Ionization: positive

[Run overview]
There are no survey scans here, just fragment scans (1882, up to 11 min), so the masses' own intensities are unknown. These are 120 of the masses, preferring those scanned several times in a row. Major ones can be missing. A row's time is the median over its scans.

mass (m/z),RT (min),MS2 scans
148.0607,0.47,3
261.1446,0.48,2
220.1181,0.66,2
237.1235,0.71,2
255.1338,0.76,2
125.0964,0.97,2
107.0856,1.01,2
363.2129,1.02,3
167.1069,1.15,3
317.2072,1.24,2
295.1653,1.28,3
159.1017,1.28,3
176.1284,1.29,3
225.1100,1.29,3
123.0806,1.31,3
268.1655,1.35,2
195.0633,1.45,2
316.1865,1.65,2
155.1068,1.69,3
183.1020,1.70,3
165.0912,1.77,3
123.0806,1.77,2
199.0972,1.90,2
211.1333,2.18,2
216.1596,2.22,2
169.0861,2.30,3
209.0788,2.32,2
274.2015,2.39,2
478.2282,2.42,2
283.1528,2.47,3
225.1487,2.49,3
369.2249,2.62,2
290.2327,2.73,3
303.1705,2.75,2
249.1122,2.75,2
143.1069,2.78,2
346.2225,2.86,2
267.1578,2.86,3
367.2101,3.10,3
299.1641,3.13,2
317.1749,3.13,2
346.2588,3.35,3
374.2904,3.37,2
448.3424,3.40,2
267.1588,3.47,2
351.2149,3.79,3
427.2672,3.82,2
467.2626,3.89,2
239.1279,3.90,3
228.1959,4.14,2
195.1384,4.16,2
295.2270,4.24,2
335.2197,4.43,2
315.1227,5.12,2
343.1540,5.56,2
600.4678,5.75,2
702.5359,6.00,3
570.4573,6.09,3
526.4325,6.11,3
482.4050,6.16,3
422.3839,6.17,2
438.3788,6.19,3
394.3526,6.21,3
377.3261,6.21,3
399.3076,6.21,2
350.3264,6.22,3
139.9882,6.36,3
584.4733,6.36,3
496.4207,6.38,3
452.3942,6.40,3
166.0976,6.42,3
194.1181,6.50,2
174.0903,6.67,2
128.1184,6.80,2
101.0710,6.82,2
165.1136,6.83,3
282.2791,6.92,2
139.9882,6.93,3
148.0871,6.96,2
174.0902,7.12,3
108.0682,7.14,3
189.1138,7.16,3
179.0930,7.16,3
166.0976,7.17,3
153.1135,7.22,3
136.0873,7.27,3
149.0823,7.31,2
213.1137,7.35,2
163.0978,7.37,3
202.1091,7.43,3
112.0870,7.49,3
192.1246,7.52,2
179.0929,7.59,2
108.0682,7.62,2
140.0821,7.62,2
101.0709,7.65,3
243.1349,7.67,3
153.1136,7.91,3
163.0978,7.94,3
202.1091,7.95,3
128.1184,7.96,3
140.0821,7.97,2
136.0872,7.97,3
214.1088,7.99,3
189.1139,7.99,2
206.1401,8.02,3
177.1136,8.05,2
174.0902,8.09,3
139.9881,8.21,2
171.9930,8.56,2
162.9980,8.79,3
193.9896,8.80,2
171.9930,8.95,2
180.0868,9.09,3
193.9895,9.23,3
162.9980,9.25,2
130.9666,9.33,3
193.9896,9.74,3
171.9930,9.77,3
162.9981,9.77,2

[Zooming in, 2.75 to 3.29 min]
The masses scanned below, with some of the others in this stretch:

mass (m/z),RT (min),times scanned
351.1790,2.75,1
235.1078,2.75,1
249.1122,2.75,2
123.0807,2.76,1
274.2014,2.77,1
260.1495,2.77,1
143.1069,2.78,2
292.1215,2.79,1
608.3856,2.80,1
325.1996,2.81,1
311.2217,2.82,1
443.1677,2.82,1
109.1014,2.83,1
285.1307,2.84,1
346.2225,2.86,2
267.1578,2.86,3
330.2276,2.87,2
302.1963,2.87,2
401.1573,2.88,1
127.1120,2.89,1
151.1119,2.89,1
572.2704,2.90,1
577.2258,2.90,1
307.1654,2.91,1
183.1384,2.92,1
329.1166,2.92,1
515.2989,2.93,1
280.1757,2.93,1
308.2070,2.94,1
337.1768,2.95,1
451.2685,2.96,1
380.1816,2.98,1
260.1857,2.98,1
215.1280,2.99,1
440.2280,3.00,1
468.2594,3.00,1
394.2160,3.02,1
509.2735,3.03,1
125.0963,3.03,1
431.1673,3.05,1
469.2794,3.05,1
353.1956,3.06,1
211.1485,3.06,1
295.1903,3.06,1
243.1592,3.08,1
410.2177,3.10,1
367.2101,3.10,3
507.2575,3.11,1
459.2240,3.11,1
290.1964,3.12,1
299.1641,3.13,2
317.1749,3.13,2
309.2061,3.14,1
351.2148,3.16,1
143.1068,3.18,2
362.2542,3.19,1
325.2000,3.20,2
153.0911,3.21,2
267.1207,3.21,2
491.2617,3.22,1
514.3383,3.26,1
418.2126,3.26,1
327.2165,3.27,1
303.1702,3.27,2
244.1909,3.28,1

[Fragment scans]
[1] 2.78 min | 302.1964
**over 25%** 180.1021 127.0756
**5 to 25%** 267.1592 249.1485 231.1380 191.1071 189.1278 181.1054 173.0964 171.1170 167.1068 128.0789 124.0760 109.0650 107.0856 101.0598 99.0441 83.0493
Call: Ion formula probably C15H28NO5+.
Peaks:
- 83.0493: C5H7O+
- 99.0441: C5H7O2+
- 101.0598: C5H9O2+
- 107.0856: C8H11+
- 109.0650: C7H9O+
- 127.0756: C7H11O2+
- 167.1068: C10H15O2+
- 171.1170: C13H15+
- 173.0964: C12H13O+
- 189.1278: C13H17O+
- 191.1071: C12H15O2+
- 231.1380: C15H19O2+
- 249.1485: C15H21O3+
- 267.1592: C15H23O4+

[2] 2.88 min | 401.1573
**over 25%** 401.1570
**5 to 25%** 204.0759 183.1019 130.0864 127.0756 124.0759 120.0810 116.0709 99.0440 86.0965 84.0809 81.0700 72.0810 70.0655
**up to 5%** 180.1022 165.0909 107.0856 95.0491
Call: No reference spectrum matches. No formula scored well. Small ions: 130.0864 C6H12NO2+, 127.0756 C7H11O2+, 124.0759 C7H10NO+, 120.0810 C8H10N+, 116.0709 C5H10NO2+, 107.0856 C8H11+, 99.0440 C5H7O2+, 95.0491 C6H7O+, 86.0965 C5H12N+, 84.0809 C5H10N+, 81.0700 C6H9+, 72.0810 C4H10N+, 70.0655 C4H8N+. Possible markers: 120.0810 (phenylalanine immonium), 86.0965 (leucine or isoleucine immonium), 84.0809 (lysine or pipecolate immonium).

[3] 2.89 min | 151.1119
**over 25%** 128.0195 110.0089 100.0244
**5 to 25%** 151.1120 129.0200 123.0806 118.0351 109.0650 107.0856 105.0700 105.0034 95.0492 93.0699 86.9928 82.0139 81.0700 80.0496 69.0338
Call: The ion is C10H15O+. Some main peaks are unassigned, so the spectrum may be mixed.

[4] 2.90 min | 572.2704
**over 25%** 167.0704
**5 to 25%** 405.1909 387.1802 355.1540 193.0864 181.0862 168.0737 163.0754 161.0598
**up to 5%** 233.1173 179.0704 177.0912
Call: [M+NH4]+ of C27H38O12; a weak lead is Ssioriside, COc1cc(CC(CO)C(COC2OCC(O)C(O)C2O)Cc2cc(OC)c(O)c(OC)c2)cc(OC)c1O or something close to it. Class: Lignan glycosides.
Peaks:
- 161.0598: C10H9O2+
- 163.0754: C10H11O2+
- 167.0704: C9H11O3+
- 177.0912: C11H13O2+
- 179.0704: C10H11O3+
- 181.0862: C10H13O3+
- 193.0864: C11H13O3+
- 233.1173: C14H17O3+
- 405.1909: C22H29O7+

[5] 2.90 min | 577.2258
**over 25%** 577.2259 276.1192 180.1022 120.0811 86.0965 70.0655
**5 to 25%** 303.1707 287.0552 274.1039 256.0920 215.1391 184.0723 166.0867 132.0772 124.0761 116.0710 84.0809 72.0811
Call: Appears at about the same time as scan 4, and together they fit one molecule, C27H38O12, as [M+NH4]+ there and [M+Na]+ here. From this scan alone: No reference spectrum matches. No formula scored well. Small ions: 124.0761 C7H10NO+, 120.0811 C8H10N+, 116.0710 C5H10NO2+, 86.0965 C5H12N+, 84.0809 C5H10N+, 72.0811 C4H10N+, 70.0655 C4H8N+. Possible markers: 120.0811 (phenylalanine immonium), 84.0809 (lysine or pipecolate immonium), 70.0655 (proline immonium).

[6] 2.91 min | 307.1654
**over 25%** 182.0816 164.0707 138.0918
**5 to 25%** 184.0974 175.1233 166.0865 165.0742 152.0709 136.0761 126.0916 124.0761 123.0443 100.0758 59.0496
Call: Ion formula probably C16H23N2O4+. A better scan would help confirm this.
Peaks:
- 59.0496: C3H7O+
- 100.0758: C5H10NO+
- 123.0443: C7H7O2+
- 124.0761: C7H10NO+
- 126.0916: C7H12NO+
- 136.0761: C8H10NO+
- 138.0918: C8H12NO+
- 152.0709: C8H10NO2+
- 164.0707: C9H10NO2+
- 166.0865: C9H12NO2+
- 175.1233: C11H15N2+
- 182.0816: C9H12NO3+
- 184.0974: C9H14NO3+

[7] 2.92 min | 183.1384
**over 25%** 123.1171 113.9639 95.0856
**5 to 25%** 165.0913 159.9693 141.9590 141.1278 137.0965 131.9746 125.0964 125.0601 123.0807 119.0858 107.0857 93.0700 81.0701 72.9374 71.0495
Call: Likely formula C11H18O2 ([M+H]+, ion C11H19O2+). Some main peaks are unassigned, so the spectrum may be mixed.

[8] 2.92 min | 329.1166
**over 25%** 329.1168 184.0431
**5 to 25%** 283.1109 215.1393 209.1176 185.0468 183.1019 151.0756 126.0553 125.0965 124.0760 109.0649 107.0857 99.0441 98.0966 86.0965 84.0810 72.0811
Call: Likely formula C14H20N2O5S ([M+H]+, ion C14H21N2O5S+). A better scan would help confirm this.
Peaks:
- 72.0811: C4H10N+
- 84.0810: C5H10N+
- 86.0965: C5H12N+
- 98.0966: C6H12N+
- 99.0441: C5H7O2+
- 107.0857: C8H11+
- 109.0649: C7H9O+
- 124.0760: C7H10NO+
- 125.0965: C8H13O+
- 126.0553: C6H8NO2+
- 151.0756: C9H11O2+
- 183.1019: C10H15O3+
- 184.0431: C8H10NO2S+
- 209.1176: C12H17O3+
- 215.1393: C10H19N2O3+
- 283.1109: C13H19N2O3S+
- 329.1168: C14H21N2O5S+ (precursor)

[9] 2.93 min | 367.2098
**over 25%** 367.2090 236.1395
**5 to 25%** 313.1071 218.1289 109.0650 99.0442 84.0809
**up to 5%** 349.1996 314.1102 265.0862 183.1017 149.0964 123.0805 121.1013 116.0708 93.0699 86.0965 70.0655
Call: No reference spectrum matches. No formula scored well. Mass differences fit H2O to 349.1996. Small ions: 149.0964 C10H13O+, 123.0805 C8H11O+, 121.1013 C9H13+, 116.0708 C5H10NO2+, 109.0650 C7H9O+, 99.0442 C5H7O2+, 93.0699 C7H9+, 86.0965 C5H12N+, 84.0809 C5H10N+, 70.0655 C4H8N+. Possible markers: 84.0809 (lysine or pipecolate immonium).

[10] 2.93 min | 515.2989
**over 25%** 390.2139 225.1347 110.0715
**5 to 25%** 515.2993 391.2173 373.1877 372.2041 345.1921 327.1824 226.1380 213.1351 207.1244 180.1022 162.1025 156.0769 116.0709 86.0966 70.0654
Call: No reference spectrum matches. No formula scored well. Small ions: 162.1025 C9H12N3+, 156.0769 C6H10N3O2+, 116.0709 C5H10NO2+, 110.0715 C5H8N3+, 86.0966 C5H12N+, 70.0654 C4H8N+. Possible markers: 110.0715 (histidine immonium), 70.0654 (proline immonium).

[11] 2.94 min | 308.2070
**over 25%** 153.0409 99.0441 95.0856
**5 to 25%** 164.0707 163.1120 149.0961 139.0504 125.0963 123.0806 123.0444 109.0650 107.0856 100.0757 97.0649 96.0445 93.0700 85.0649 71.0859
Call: Ion formula probably C14H30NO6+. A better scan would help confirm this.
Peaks:
- 71.0859: C5H11+
- 85.0649: C5H9O+
- 93.0700: C7H9+
- 95.0856: C7H11+
- 96.0445: C5H6NO+
- 97.0649: C6H9O+
- 99.0441: C5H7O2+
- 100.0757: C5H10NO+
- 107.0856: C8H11+
- 109.0650: C7H9O+
- 123.0444: C7H7O2+
- 123.0806: C8H11O+
- 125.0963: C8H13O+
- 149.0961: C10H13O+
- 163.1120: C11H15O+
- 164.0707: C9H10NO2+

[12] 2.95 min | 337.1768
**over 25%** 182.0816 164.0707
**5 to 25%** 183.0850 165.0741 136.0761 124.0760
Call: Likely formula C17H24N2O5 ([M+H]+, ion C17H25N2O5+). A better scan would help confirm this.
Peaks:
- 124.0760: C7H10NO+
- 136.0761: C8H10NO+
- 164.0707: C9H10NO2+
- 182.0816: C9H12NO3+

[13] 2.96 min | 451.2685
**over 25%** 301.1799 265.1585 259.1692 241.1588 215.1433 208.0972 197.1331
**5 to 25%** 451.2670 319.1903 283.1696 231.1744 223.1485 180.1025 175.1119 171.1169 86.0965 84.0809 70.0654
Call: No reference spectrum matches. No formula scored well. Small ions: 171.1169 C13H15+, 86.0965 C5H12N+, 84.0809 C5H10N+, 70.0654 C4H8N+. Possible markers: 86.0965 (leucine or isoleucine immonium), 84.0809 (lysine or pipecolate immonium), 70.0654 (proline immonium).

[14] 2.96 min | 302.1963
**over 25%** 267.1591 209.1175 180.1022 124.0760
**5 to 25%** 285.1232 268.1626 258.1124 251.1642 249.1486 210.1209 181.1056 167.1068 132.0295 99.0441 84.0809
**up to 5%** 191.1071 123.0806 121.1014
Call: The ion is C15H28NO5+.
Peaks:
- 99.0441: C5H7O2+
- 121.1014: C9H13+
- 123.0806: C8H11O+
- 167.1068: C10H15O2+
- 191.1071: C12H15O2+
- 209.1175: C12H17O3+
- 249.1486: C15H21O3+
- 267.1591: C15H23O4+

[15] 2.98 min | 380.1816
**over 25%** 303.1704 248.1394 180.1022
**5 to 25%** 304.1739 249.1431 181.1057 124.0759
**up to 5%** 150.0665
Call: Ion formula probably C18H26N3O6+.
Peaks:
- 124.0759: C7H10NO+
- 150.0665: C7H8N3O+
- 180.1022: C10H14NO2+
- 248.1394: C13H18N3O2+
- 303.1704: C17H23N2O3+

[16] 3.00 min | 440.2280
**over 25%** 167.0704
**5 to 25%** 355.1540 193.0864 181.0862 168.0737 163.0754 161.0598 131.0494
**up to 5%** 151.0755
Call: [M+NH4]+ of C22H30O8; best candidate, uncertain: 5,5'-Dimethoxysecoisolariciresinol, COc1cc(CC(CO)C(CO)Cc2cc(OC)c(O)c(OC)c2)cc(OC)c1O. Class: Dibenzylbutane lignans.
Ranked candidates for C22H30O8 [M+NH4]+:
- 5,5'-Dimethoxysecoisolariciresinol, COc1cc(CC(CO)C(CO)Cc2cc(OC)c(O)c(OC)c2)cc(OC)c1O, p=0.54
- none of these, p=0.46
Peaks:
- 131.0494: C9H7O+
- 151.0755: C9H11O2+
- 161.0598: C10H9O2+
- 163.0754: C10H11O2+
- 167.0704: C9H11O3+
- 181.0862: C10H13O3+
- 193.0864: C11H13O3+
- 355.1540: C21H23O5+

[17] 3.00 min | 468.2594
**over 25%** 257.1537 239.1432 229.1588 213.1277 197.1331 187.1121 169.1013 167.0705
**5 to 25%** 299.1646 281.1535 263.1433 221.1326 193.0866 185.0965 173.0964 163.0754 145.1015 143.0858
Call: Ion formula probably C24H38NO8+.
Peaks:
- 143.0858: C11H11+
- 145.1015: C11H13+
- 163.0754: C10H11O2+
- 167.0705: C9H11O3+
- 169.1013: C13H13+
- 173.0964: C12H13O+
- 185.0965: C13H13O+
- 187.1121: C13H15O+
- 193.0866: C11H13O3+
- 197.1331: C15H17+
- 213.1277: C15H17O+
- 221.1326: C17H17+
- 229.1588: C16H21O+
- 239.1432: C17H19O+
- 257.1537: C17H21O2+

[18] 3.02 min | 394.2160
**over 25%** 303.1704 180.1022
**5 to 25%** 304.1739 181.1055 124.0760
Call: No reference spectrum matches. Ranked ion formulas (unconfirmed): C20H32N3O3S+ 0.75. If right, neutral C20H31N3O3S, [M+H]+. Assuming C20H32N3O3S+: assigned product ions: 303.1704 C17H23N2O3+, 180.1022 C10H14NO2+, 124.0760 C7H10NO+.

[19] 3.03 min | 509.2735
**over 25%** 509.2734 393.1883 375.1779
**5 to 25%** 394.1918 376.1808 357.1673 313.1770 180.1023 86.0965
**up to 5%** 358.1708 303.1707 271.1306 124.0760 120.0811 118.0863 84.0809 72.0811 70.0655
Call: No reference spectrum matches. No formula scored well. Small ions: 124.0760 C7H10NO+, 120.0811 C8H10N+, 118.0863 C5H12NO2+, 86.0965 C5H12N+, 84.0809 C5H10N+, 72.0811 C4H10N+, 70.0655 C4H8N+.

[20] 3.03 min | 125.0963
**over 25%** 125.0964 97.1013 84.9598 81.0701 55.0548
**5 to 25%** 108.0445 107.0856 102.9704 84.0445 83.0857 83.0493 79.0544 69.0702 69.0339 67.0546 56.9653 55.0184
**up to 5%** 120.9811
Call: Ion formula probably C8H13O+.
Peaks:
- 55.0184: C3H3O+
- 55.0548: C4H7+
- 67.0546: C5H7+
- 69.0339: C4H5O+
- 69.0702: C5H9+
- 79.0544: C6H7+
- 81.0701: C6H9+
- 83.0493: C5H7O+
- 83.0857: C6H11+
- 97.1013: C7H13+
- 107.0856: C8H11+
- 125.0964: C8H13O+ (precursor)

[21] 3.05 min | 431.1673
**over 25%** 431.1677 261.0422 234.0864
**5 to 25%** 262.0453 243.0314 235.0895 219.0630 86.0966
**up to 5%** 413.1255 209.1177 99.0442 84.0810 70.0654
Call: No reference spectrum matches. No formula scored well. Small ions: 99.0442 C5H7O2+, 86.0966 C5H12N+, 84.0810 C5H10N+.

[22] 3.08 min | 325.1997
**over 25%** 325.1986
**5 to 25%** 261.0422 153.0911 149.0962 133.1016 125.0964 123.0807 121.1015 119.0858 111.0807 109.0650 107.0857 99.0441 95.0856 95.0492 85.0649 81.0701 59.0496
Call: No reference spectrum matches. No formula scored well. Small ions: 149.0962 C10H13O+, 133.1016 C10H13+, 125.0964 C8H13O+, 123.0807 C8H11O+, 121.1015 C9H13+, 119.0858 C9H11+, 111.0807 C7H11O+, 109.0650 C7H9O+, 107.0857 C8H11+, 99.0441 C5H7O2+, 95.0856 C7H11+, 95.0492 C6H7O+, 85.0649 C5H9O+, 81.0701 C6H9+, 59.0496 C3H7O+.

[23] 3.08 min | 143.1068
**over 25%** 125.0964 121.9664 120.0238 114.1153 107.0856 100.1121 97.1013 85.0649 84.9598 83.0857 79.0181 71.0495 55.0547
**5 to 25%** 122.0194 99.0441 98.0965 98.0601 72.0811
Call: The ion is C8H15O2+. A better scan would help confirm this. Some main peaks are unassigned, so the spectrum may be mixed.

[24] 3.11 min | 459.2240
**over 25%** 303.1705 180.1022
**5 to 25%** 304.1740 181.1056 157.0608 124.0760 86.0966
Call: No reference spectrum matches. Ranked ion formulas (unconfirmed): C23H31N4O6+ 0.42. Small ions: 157.0608 C6H9N2O3+, 124.0760 C7H10NO+, 86.0966 C5H12N+.

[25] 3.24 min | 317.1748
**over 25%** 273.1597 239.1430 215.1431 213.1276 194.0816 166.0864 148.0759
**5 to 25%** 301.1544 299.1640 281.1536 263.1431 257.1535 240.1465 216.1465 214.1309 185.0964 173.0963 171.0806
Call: Likely formula C19H24O4 ([M+H]+, ion C19H25O4+).
Peaks:
- 171.0806: C12H11O+
- 173.0963: C12H13O+
- 185.0964: C13H13O+
- 213.1276: C15H17O+
- 215.1431: C15H19O+
- 239.1430: C17H19O+
- 257.1535: C17H21O2+
- 263.1431: C19H19O+
- 281.1536: C19H21O2+
- 299.1640: C19H23O3+

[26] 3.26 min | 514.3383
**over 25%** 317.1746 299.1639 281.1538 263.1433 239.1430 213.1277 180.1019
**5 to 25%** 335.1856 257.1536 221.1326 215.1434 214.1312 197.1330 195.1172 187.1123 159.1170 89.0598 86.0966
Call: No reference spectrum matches. No formula scored well. Small ions: 159.1170 C12H15+, 89.0598 C4H9O2+, 86.0966 C5H12N+. Possible markers: 89.0598 (polyethylene glycol unit), 86.0966 (leucine or isoleucine immonium).

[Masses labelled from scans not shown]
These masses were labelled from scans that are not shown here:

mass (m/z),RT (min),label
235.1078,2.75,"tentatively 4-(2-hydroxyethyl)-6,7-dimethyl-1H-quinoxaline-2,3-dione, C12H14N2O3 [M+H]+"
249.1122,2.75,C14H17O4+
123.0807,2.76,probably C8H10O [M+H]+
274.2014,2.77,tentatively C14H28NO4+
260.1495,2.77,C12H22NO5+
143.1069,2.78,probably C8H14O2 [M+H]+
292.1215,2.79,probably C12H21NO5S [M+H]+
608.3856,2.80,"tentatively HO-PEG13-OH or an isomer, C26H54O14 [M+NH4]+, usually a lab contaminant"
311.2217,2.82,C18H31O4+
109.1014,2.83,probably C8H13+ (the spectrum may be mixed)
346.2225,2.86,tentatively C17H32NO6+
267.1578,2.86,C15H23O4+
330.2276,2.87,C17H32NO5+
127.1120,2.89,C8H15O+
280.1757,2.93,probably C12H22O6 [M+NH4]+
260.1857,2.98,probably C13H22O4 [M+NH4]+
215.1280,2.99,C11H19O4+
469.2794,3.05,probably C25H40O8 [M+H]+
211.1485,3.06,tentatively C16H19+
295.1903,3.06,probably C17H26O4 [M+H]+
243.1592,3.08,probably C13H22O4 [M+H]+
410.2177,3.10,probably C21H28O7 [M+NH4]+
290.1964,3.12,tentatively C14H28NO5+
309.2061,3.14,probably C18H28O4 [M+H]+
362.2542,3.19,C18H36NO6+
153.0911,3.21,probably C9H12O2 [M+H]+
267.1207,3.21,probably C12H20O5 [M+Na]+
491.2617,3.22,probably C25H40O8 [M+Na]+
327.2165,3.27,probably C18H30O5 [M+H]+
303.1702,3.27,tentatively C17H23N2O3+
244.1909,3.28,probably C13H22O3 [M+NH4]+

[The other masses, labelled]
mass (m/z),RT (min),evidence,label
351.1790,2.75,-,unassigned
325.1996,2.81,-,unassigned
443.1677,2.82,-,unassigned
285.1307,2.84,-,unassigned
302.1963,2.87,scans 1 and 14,tentatively C15H28NO5+
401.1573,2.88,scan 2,unassigned
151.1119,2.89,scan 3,probably C10H15O+ (the spectrum may be mixed)
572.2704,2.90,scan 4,"tentatively Ssioriside or an isomer, C27H38O12 [M+NH4]+"
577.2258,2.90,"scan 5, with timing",probably [M+Na]+ of the molecule that gives 572.2704 (tentatively Ssioriside or an isomer)
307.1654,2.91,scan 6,tentatively C16H23N2O4+
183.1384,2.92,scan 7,probably C11H18O2 [M+H]+ (the spectrum may be mixed)
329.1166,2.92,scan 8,probably C14H20N2O5S [M+H]+
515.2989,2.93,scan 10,unassigned
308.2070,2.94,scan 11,tentatively C14H30NO6+
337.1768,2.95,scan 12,probably C17H24N2O5 [M+H]+
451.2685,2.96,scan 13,unassigned
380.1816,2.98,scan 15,tentatively C18H26N3O6+
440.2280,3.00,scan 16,"tentatively 5,5'-Dimethoxysecoisolariciresinol, C22H30O8 [M+NH4]+"
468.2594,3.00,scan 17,tentatively C24H38NO8+
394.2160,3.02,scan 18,unassigned
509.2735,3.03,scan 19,unassigned
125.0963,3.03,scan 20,tentatively C8H13O+
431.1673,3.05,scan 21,unassigned
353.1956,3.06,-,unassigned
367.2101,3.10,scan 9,unassigned
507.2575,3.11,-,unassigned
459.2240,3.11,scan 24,unassigned
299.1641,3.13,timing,probably [M+H-H2O]+ of the molecule that gives 317.1749 (C19H24O4)
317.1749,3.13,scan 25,probably C19H24O4 [M+H]+
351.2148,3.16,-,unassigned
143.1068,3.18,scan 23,probably C8H15O2+ (the spectrum may be mixed)
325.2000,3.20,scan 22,unassigned
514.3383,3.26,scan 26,unassigned
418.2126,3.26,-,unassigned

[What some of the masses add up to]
- At 2.90 min, 2 masses probably come from one molecule, tentatively Ssioriside or an isomer (C27H38O12): 572.2704 [M+NH4]+ and 577.2258 [M+Na]+.
- At 3.13 min, 2 masses probably come from one molecule, C19H24O4: 317.1749 [M+H]+ and 299.1641 [M+H-H2O]+.